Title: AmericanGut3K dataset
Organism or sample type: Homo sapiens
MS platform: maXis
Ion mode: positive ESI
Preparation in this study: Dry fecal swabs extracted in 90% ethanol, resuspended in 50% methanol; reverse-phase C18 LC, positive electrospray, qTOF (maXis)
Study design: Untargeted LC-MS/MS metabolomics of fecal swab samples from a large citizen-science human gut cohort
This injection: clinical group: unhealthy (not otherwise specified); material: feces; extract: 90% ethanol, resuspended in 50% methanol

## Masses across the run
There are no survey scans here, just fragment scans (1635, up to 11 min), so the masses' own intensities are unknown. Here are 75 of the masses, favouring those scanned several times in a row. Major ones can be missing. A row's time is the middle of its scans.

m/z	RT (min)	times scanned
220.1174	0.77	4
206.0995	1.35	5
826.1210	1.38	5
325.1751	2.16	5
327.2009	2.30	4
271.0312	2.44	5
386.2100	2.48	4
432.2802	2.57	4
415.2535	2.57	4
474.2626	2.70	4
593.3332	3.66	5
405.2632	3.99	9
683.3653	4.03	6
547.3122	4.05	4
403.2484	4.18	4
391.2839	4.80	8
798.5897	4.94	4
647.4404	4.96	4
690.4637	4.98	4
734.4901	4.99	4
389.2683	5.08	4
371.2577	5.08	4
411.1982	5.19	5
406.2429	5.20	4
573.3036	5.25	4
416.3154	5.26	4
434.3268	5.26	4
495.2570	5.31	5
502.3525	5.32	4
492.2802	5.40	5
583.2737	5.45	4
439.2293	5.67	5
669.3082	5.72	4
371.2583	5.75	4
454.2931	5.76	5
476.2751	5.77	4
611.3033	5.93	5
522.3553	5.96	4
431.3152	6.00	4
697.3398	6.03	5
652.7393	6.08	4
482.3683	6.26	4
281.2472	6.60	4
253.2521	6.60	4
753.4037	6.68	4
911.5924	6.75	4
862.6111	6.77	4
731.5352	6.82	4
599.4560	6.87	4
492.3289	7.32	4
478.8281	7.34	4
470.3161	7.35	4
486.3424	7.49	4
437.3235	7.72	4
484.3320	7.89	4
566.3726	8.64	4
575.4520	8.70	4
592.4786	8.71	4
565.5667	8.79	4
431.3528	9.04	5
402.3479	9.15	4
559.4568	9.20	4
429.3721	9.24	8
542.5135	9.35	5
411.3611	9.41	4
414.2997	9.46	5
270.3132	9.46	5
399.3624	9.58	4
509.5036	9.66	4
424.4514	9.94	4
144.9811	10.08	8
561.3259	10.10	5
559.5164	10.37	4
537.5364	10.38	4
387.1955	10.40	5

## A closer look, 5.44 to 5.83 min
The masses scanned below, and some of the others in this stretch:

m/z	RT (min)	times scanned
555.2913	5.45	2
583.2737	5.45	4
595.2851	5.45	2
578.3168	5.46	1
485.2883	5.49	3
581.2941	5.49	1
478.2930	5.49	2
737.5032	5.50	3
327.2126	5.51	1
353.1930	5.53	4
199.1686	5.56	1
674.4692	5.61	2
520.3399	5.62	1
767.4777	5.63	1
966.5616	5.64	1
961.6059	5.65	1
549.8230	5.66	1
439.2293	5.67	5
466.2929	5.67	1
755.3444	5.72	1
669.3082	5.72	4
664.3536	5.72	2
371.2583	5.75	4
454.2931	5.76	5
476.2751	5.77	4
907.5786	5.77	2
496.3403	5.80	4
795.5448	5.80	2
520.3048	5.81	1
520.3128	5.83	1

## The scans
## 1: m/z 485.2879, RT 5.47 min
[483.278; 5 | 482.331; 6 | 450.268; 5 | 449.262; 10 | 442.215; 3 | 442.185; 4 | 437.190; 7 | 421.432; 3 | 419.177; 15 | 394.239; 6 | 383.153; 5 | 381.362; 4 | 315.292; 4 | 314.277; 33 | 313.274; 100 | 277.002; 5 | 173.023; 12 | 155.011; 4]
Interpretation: Best ion formula, uncertain: C22H46O9P+. This scan alone may not settle the call.

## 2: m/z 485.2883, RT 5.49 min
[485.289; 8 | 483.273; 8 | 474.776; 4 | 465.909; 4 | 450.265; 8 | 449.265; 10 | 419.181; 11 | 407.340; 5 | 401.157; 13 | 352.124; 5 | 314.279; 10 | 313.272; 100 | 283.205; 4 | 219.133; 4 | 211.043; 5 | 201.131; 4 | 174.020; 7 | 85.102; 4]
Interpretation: Probably LPG 16:0, C22H45O9P, as [M+H]+.
Fragment ions: 485.289 C22H46O9P+ (precursor); 449.265 C22H42O7P+; 313.272 C19H37O3+

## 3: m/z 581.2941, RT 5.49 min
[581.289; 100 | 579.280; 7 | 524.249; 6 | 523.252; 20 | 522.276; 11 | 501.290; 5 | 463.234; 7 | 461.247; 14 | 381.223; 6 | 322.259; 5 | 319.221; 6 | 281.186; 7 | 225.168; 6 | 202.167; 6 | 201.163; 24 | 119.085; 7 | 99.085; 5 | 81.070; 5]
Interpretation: Best ion formula, uncertain: C30H45O11+. This scan alone may not settle the call.

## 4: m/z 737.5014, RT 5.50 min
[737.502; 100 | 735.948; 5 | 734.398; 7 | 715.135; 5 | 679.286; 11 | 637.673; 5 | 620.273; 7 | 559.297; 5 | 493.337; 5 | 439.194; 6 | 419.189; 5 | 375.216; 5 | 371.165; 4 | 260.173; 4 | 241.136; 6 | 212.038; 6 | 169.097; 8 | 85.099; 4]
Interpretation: Best ion formula, uncertain: C36H74NaO13+. Another ion of the same compound would help confirm this.

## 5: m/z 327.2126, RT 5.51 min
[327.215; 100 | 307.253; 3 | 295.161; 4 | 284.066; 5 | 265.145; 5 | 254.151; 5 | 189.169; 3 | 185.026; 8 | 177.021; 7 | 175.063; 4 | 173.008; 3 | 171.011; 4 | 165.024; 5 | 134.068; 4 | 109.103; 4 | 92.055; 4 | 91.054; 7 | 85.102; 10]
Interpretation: Best ion formula, uncertain: C16H32NaO5+. Another ion of the same compound would help confirm this.

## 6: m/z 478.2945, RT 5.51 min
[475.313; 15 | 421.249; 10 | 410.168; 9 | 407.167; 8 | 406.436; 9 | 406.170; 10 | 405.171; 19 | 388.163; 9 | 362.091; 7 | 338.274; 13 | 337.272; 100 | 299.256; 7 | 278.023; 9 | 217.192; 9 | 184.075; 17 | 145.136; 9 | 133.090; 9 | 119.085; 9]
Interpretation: Best ion formula, uncertain: C23H45NO7P+. Class: Glycerophospholipids.
Fragment ions: 337.272 C21H37O3+; 299.256 C18H35O3+; 184.075 C12H10NO+; 119.085 C9H11+

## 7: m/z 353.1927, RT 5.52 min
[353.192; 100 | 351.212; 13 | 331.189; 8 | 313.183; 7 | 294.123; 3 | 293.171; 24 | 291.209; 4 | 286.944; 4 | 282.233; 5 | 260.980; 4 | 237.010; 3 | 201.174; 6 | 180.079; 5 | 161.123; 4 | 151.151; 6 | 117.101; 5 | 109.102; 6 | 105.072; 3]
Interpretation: Best ion formula, uncertain: C17H30NaO6+. This scan alone may not settle the call.

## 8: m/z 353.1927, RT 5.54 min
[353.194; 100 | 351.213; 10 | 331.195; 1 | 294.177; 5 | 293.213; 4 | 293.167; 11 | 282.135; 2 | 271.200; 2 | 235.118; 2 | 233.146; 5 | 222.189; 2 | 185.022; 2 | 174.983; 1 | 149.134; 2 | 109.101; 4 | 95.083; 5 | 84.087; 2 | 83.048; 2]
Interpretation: Ion formula C17H30NaO6+; adduct and structure open. This scan alone may not settle the call.

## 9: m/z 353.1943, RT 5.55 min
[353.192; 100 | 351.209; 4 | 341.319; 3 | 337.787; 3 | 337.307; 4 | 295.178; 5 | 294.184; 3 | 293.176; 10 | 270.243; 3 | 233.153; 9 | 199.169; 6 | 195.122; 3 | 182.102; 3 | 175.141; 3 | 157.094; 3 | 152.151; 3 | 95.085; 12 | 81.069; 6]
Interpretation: Best ion formula, uncertain: C17H30NaO6+. This scan alone may not settle the call.

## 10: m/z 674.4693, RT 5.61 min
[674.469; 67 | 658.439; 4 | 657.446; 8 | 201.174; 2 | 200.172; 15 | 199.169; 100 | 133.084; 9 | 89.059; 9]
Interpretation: Best ion formula, uncertain: C32H68NO13+. This spectrum alone may not be enough to confirm it.
Ranked candidates for C32H64O13 [M+NH4]+: CCCCCCCCCC(=O)OCCOCCOCCOCCOCCOCCOCCOCCOCCOCCOCCO 40%; other 60%
Fragment ions: 674.469 C32H68NO13+ (precursor); 199.169 C12H23O2+; 89.059 C4H9O2+

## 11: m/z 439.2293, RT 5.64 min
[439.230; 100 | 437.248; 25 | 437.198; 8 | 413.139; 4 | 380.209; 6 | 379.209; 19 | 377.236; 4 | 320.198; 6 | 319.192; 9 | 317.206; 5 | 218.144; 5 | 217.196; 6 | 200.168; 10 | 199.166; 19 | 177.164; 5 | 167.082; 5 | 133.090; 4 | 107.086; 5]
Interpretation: Best ion formula, uncertain: C21H36NaO8+. This scan alone may not settle the call.

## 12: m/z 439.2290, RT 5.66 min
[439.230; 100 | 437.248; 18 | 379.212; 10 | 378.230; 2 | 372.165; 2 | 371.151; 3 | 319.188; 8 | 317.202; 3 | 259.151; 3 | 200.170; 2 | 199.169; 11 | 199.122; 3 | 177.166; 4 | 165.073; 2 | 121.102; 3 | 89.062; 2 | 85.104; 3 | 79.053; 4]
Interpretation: Best ion formula, uncertain: C21H36NaO8+. This scan alone may not settle the call.

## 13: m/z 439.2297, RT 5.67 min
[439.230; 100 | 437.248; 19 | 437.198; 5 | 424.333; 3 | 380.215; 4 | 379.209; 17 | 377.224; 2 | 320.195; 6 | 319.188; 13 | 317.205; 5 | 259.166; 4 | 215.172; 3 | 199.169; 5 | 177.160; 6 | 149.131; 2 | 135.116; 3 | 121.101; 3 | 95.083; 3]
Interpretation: Likely formula C21H36O8 ([M+Na]+, ion C21H36NaO8+). Class: Carboxylic acids and derivatives.
Fragment ions: 439.230 C21H36NaO8+ (precursor); 259.166 C15H24NaO2+; 199.169 C12H23O2+; 135.116 C10H15+; 121.101 C9H13+

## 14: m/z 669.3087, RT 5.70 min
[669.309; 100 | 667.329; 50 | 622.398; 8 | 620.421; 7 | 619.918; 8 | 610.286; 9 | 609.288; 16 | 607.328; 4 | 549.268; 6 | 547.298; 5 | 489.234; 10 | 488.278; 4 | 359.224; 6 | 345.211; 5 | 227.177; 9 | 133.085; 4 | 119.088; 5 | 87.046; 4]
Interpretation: Best ion formula, uncertain: C31H50NaO14+.

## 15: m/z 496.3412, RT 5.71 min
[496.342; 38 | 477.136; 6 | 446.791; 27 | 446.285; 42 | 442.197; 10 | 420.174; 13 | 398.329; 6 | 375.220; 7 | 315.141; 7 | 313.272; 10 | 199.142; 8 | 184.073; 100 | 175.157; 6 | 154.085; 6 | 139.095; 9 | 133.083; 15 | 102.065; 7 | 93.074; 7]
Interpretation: Best ion formula, uncertain: C24H51NO7P+. Class: Glycerophospholipids.
Fragment ions: 496.342 C24H51NO7P+ (precursor); 313.272 C19H37O3+; 184.073 C5H15NO4P+; 154.085 C8H12NO2+

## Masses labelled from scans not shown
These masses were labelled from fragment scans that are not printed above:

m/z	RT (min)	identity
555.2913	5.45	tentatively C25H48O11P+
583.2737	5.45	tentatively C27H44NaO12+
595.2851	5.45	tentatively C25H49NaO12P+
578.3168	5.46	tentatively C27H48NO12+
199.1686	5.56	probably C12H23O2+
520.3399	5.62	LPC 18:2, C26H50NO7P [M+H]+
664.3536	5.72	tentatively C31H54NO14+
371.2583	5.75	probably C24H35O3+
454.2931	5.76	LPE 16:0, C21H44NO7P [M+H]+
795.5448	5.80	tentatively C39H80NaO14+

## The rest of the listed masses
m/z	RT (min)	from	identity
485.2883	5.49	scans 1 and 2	likely LPG 16:0, C22H45O9P [M+H]+
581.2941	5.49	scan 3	tentatively C30H45O11+
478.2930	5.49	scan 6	tentatively C23H45NO7P+
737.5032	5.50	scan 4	tentatively C36H74NaO13+
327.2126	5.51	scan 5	tentatively C16H32NaO5+
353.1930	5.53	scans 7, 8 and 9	tentatively C17H30NaO6+
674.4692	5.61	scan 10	tentatively C32H68NO13+
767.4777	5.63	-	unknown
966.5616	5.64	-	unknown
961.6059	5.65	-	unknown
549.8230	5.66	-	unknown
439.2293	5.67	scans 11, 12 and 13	probably C21H36O8 [M+Na]+
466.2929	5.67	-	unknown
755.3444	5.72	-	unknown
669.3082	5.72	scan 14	tentatively C31H50NaO14+
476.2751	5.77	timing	probably [M+Na]+ of the molecule that gives 454.2931 (LPE 16:0)
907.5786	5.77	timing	probably [2M+H]+ of the molecule that gives 454.2931 (LPE 16:0)
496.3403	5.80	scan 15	tentatively C24H51NO7P+
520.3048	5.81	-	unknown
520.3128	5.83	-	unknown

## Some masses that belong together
- At 5.76 min, 3 masses probably come from one molecule, LPE 16:0 (C21H44NO7P): 454.2931 [M+H]+, 476.2751 [M+Na]+ and 907.5786 [2M+H]+.